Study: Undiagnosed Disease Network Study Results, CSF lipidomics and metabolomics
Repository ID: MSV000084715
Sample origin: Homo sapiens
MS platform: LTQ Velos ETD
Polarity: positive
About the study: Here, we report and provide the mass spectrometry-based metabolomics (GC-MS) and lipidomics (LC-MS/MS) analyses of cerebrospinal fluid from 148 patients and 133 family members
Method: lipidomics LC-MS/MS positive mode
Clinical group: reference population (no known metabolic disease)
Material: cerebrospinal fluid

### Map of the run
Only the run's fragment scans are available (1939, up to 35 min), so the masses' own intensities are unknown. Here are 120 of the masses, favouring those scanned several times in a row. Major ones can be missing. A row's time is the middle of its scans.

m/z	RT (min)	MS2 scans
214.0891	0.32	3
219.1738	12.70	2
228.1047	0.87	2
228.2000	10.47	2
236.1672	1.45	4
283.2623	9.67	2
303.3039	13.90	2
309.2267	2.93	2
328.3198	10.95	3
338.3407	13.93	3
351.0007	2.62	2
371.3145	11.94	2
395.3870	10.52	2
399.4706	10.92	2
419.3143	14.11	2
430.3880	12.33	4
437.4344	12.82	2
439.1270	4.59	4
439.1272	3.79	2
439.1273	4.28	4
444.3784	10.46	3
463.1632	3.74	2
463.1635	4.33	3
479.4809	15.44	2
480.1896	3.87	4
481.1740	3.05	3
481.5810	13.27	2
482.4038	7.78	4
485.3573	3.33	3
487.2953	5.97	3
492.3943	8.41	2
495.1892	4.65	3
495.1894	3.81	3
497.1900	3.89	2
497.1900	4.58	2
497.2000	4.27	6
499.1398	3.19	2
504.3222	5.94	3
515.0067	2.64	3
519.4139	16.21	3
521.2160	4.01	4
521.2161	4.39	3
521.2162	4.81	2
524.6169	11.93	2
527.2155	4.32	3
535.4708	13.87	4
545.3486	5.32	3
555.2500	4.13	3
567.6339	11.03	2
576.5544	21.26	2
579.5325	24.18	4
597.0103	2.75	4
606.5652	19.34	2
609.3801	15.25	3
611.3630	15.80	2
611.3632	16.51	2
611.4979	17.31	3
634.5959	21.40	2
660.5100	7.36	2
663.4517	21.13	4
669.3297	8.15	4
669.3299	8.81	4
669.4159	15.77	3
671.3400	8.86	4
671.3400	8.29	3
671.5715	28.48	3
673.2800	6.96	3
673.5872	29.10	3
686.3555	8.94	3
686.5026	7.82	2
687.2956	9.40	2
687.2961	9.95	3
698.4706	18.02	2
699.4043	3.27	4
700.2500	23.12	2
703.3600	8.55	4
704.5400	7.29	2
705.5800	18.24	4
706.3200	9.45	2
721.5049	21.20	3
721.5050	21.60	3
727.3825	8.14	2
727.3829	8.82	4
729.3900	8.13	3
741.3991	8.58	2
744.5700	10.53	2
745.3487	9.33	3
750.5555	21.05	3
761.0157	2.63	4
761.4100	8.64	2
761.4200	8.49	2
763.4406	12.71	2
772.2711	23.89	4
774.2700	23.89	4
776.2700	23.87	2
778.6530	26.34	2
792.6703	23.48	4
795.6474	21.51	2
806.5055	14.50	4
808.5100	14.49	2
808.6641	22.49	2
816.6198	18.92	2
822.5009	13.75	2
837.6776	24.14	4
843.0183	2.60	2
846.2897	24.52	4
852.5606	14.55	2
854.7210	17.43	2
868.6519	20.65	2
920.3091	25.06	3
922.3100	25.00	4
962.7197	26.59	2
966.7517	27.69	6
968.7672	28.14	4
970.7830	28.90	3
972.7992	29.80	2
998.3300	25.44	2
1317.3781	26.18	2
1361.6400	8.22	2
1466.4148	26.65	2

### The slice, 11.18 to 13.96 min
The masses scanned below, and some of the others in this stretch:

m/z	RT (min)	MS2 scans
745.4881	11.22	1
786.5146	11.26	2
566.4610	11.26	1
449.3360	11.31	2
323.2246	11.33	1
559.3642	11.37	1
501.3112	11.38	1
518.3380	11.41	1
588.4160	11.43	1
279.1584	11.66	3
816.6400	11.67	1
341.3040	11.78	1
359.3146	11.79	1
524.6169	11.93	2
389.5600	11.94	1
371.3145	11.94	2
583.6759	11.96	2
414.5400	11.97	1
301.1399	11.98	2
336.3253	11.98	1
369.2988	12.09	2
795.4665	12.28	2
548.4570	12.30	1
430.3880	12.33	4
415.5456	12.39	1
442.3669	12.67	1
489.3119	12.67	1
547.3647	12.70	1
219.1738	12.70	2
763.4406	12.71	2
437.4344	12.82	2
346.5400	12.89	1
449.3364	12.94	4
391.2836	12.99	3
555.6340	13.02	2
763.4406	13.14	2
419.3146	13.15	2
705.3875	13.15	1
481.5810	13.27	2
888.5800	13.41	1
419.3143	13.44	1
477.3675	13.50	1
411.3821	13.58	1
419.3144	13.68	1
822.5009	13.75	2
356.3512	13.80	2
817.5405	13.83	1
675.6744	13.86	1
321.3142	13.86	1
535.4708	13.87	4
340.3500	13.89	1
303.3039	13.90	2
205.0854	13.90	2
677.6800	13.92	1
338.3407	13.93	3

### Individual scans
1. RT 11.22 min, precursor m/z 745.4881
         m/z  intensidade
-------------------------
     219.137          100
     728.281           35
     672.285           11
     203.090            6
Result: Tentative composition C44H65N4O6+. This ion alone may not settle the call.

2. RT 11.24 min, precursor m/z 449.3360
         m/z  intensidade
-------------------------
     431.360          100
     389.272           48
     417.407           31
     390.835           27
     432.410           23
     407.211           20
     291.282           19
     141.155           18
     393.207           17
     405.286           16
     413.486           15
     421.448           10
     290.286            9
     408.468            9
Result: Tentative composition C26H45N2O4+. This scan alone may not settle the call. Much of the strong signal is not assigned to this ion.

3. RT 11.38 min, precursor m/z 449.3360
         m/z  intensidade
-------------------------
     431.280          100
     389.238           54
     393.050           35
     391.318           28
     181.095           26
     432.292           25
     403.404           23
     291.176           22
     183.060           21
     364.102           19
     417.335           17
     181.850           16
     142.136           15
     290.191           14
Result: Tentative composition C26H45N2O4+. This scan alone may not settle the call. Much of the strong signal is not assigned to this ion.

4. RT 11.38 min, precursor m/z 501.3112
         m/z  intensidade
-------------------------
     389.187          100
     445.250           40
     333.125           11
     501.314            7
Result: C30H46O4P+; most likely C30H45O4P as [M+H]+. No structure assigned.
Peaks:
333.125 C18H22O4P+
389.187 C22H30O4P+
445.250 C26H38O4P+
501.314 C30H46O4P+ precursor
Chance of each structure for C30H45O4P [M+H]+:
CC1c2cc(C(C)(C)C)cc(C(C)(C)C)c2OP(=O)(O)Oc2c1cc(C(C)(C)C)cc2C(C)(C)C (22%)
Cc1c(C(C)(C)C)cc(C(C)(C)C)c2c1-c1c(C)c(C(C)(C)C)cc(C(C)(C)C)c1OP(=O)(O)O2 (6%)
CC(C)(C)c1cc2c(c(C(C)(C)C)c1)OP(=O)(O)Oc1c(cc(C(C)(C)C)cc1C(C)(C)C)CC2 (4%)
none of these (68%)

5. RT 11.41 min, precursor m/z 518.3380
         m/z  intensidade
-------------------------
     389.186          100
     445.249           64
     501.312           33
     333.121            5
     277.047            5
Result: Comes out with scan 4, and the two masses fit one molecule, C30H45O4P, as [M+H]+ there and [M+NH4]+ here. The ion is then C30H49NO4P+.
Peaks:
389.186 C22H30O4P+
445.249 C26H38O4P+
501.312 C30H46O4P+

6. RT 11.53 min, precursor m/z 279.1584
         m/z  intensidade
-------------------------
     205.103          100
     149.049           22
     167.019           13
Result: Tentative composition C16H23O4+. This scan alone may not settle the call. Much of the strong signal is not assigned to this ion.

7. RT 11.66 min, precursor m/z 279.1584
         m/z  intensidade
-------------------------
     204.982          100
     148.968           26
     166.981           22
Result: The ion is C16H23O4+. This scan alone may not settle the call. Much of the strong signal is not assigned to this ion.

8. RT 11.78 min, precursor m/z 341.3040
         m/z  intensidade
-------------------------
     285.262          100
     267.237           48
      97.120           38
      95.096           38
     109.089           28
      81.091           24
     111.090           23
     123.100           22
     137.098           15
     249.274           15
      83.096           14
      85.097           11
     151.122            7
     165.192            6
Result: Tentative composition C21H41O3+. This scan alone may not settle the call. Much of the strong signal is not assigned to this ion.

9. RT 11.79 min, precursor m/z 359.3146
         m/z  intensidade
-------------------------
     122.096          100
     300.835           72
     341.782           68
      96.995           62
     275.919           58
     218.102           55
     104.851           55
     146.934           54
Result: The ion is C21H43O4+. This scan alone may not settle the call.

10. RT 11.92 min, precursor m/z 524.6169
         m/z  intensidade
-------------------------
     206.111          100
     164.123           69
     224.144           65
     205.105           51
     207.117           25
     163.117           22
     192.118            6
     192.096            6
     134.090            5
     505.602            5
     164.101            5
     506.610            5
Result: Reads as inorganic or metal-containing ion. This scan alone may not settle the call.

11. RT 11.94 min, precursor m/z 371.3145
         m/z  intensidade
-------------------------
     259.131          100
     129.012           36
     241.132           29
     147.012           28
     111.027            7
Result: The ion is C22H43O4+. This scan alone may not settle the call. Much of the strong signal is not assigned to this ion.

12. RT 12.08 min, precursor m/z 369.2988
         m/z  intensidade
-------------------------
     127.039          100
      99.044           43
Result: C22H41O4+; most likely C22H40O4 as [M+H]+. No structure assigned.
Peaks:
99.044 C5H7O2+
127.039 C6H7O3+
Chance of each structure for C22H40O4 [M+H]+:
dioctyl hex-3-enedioate, CCCCCCCCOC(=O)CC=CCC(=O)OCCCCCCCC (10%)
dioctyl (Z)-2,3-dimethylbut-2-enedioate, CCCCCCCCOC(=O)C(C)=C(C)C(=O)OCCCCCCCC (6%)
bis(2-ethylhexyl) 2-methylidenepentanedioate, C=C(CCC(=O)OCC(CC)CCCC)C(=O)OCC(CC)CCCC (3%)
none of these (81%)

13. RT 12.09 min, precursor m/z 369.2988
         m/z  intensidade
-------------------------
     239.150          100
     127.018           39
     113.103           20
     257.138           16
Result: The ion is C22H41O4+. This scan alone may not settle the call. Much of the strong signal is not assigned to this ion.

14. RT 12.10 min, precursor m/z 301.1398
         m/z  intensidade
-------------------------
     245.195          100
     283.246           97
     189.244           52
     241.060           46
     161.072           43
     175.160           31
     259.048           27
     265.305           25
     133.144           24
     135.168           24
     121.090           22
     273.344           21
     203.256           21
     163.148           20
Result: Tentative composition C16H22NaO4+. This scan alone may not settle the call.

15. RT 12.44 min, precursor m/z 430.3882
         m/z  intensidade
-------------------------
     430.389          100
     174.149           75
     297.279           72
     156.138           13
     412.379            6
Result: C25H52NO4+; most likely C25H51NO4 as [M+H]+. No structure assigned. Class: Fatty Acyls.
Peaks:
156.138 C9H18NO+
174.149 C9H20NO2+
297.279 C19H37O2+
412.379 C25H50NO3+
430.389 C25H52NO4+ precursor
Chance of each structure for C25H51NO4 [M+H]+:
CCCCCCCCCCCCCCCC(=O)OC(C)CN(CC(C)O)CC(C)O (in silico) (17%)
none of these (83%)

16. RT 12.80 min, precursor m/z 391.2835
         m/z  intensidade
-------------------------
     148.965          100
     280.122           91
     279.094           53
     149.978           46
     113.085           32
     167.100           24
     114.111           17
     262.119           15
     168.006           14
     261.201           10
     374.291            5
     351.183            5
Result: Tentative composition C24H39O4+. This scan alone may not settle the call. Much of the strong signal is not assigned to this ion.

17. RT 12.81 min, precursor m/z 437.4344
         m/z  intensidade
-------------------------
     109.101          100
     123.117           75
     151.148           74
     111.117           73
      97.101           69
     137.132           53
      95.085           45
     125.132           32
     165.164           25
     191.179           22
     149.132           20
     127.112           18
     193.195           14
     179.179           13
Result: C29H57O2+; most likely C29H56O2 as [M+H]+. No structure assigned.
Peaks:
95.085 C7H11+
97.101 C7H13+
109.101 C8H13+
111.117 C8H15+
123.117 C9H15+
125.132 C9H17+
127.112 C8H15O+
137.132 C10H17+
149.132 C11H17+
151.148 C11H19+
165.164 C12H21+
179.179 C13H23+
191.179 C14H23+
193.195 C14H25+

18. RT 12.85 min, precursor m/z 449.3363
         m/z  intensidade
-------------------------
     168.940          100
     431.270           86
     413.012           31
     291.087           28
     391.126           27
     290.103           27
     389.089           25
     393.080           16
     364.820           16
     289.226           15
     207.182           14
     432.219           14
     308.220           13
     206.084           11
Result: Tentative composition C26H45N2O4+. This scan alone may not settle the call. Much of the strong signal is not assigned to this ion.

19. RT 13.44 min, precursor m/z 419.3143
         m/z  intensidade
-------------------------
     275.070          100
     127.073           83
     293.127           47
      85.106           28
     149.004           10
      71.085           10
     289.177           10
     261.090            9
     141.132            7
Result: The ion is C26H43O4+. This scan alone may not settle the call. Much of the strong signal is not assigned to this ion.

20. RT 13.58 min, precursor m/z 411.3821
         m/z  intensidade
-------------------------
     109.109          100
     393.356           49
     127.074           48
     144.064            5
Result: The ion is C26H51O3+. This scan alone may not settle the call. Much of the strong signal is not assigned to this ion.

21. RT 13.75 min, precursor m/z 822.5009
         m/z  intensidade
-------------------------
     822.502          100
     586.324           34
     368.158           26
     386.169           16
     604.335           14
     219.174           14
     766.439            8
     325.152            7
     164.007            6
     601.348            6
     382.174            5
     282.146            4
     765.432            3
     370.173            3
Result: C48H69N3NaO7+; most likely C48H69N3O7 as [M+Na]+. No structure assigned.
Peaks:
164.007 C4H3N3NaO3+
766.439 C44H61N3NaO7+
822.502 C48H69N3NaO7+ precursor
Chance of each structure for C48H69N3O7 [M+Na]+:
CC(C)(C)c1cc(Cn2c(=O)n(Cc3cc(C(C)(C)C)c(O)c(C(C)(C)C)c3)c(=O)n(Cc3cc(C(C)(C)C)c(O)c(C(C)(C)CO)c3)c2=O)cc(C(C)(C)C)c1O (in silico) (7%)
CC(C)(C)c1cc(Cn2c(=O)n(Cc3cc(C(C)(C)C)c(O)c(C(C)(C)C)c3)c(=O)n(C(O)c3cc(C(C)(C)C)c(O)c(C(C)(C)C)c3)c2=O)cc(C(C)(C)C)c1O (in silico) (4%)
CC(C)(C)c1cc(Cn2c(=O)n(Cc3cc(C(C)(C)C)c(O)c(C(C)(C)C)c3)c(=O)n(Cc3cc(C(C)(C)C)c(O)c(C(C)(C)C)c3O)c2=O)cc(C(C)(C)C)c1O (in silico) (4%)
none of these (85%)

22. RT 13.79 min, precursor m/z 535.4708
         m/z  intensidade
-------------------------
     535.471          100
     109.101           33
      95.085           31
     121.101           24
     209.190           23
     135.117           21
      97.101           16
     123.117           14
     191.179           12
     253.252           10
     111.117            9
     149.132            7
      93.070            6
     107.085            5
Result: Tentative composition C34H63O4+.
Peaks:
93.070 C7H9+
95.085 C7H11+
97.101 C7H13+
107.085 C8H11+
109.101 C8H13+
111.117 C8H15+
121.101 C9H13+
123.117 C9H15+
135.117 C10H15+
149.132 C11H17+
191.179 C14H23+
209.190 C14H25O+
253.252 C17H33O+
535.471 C34H63O4+ precursor

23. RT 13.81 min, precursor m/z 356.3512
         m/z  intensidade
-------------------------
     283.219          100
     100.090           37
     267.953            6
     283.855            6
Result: The ion is C22H46NO2+. This scan alone may not settle the call.

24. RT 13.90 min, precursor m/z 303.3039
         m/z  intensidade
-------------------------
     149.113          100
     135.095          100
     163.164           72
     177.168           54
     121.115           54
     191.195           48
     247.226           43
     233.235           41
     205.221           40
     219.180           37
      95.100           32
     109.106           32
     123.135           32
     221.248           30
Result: Tentative composition C22H39+. This scan alone may not settle the call. Much of the strong signal is not assigned to this ion.

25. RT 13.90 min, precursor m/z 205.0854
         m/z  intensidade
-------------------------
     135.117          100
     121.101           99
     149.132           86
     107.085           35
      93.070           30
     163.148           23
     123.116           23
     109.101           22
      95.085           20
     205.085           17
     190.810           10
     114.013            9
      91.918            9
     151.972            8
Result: The ion is C12H13O3+.

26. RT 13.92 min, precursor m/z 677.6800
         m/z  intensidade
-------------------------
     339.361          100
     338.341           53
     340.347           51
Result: Tentative composition C44H87N2O2+. The selected precursor is its M+2 isotope peak.

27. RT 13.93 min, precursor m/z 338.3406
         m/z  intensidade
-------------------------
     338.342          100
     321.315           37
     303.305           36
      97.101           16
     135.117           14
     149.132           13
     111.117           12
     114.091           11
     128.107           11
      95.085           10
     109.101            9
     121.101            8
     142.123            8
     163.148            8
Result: Tentative composition C22H44NO+.
Peaks:
95.085 C7H11+
97.101 C7H13+
109.101 C8H13+
111.117 C8H15+
114.091 C6H12NO+
121.101 C9H13+
128.107 C7H14NO+
135.117 C10H15+
142.123 C8H16NO+
149.132 C11H17+
163.148 C12H19+
303.305 C22H39+
321.315 C22H41O+
338.342 C22H44NO+ precursor

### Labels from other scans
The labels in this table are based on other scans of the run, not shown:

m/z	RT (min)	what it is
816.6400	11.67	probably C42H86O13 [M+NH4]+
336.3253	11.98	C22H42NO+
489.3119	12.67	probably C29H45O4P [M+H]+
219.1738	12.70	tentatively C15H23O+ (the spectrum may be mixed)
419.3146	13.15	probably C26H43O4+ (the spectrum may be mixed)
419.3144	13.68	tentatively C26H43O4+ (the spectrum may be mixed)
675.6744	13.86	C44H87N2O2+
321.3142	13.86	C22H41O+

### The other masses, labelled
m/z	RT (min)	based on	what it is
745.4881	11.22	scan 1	tentatively C44H65N4O6+
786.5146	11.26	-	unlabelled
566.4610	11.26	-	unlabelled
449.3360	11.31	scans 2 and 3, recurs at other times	tentatively C26H45N2O4+ (the spectrum may be mixed) (perhaps background, or a peak's tail)
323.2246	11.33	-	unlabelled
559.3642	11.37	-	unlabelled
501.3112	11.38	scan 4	probably C30H45O4P [M+H]+
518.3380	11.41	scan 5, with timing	probably [M+NH4]+ of the molecule that gives 501.3112 (C30H45O4P)
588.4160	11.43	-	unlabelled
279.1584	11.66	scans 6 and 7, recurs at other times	tentatively C16H23O4+ (the spectrum may be mixed) (perhaps background, or a peak's tail)
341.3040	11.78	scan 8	tentatively C21H41O3+ (the spectrum may be mixed)
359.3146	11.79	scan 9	probably C21H43O4+
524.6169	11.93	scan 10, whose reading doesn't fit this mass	unlabelled
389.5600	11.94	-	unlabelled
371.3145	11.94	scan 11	probably C22H43O4+ (the spectrum may be mixed)
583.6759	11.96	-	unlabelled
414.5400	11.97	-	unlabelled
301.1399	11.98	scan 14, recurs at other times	tentatively C16H22NaO4+ (perhaps background, or a peak's tail)
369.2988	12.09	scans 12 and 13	probably C22H40O4 [M+H]+
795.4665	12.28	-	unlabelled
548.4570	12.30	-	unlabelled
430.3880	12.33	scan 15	probably C25H51NO4 [M+H]+
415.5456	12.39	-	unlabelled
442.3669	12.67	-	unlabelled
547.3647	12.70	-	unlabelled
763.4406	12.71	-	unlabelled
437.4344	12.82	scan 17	probably C29H56O2 [M+H]+
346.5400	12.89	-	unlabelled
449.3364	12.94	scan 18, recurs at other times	tentatively C26H45N2O4+ (the spectrum may be mixed) (perhaps background, or a peak's tail)
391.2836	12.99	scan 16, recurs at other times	tentatively C24H39O4+ (the spectrum may be mixed) (perhaps background, or a peak's tail)
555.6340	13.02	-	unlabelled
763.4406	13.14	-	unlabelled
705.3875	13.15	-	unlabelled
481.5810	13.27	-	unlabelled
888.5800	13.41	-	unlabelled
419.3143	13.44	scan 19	probably C26H43O4+ (the spectrum may be mixed)
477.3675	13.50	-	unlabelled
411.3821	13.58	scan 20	probably C26H51O3+ (the spectrum may be mixed)
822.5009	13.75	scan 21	probably C48H69N3O7 [M+Na]+
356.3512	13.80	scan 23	probably C22H46NO2+
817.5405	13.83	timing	probably [M+NH4]+ of the molecule that gives 822.5009 (C48H69N3O7)
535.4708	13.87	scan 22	tentatively C34H63O4+
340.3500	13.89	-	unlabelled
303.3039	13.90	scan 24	tentatively C22H39+ (the spectrum may be mixed)
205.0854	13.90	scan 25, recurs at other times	probably C12H13O3+ (perhaps background, or a peak's tail)
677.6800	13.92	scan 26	perhaps an isotope peak of C44H87N2O2+
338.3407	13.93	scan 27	tentatively C22H44NO+

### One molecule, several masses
- At 11.38 min, 2 masses probably come from one molecule, C30H45O4P: 501.3112 [M+H]+ and 518.3380 [M+NH4]+.
- At 13.75 min, 2 masses probably come from one molecule, C48H69N3O7: 822.5009 [M+Na]+ and 817.5405 [M+NH4]+.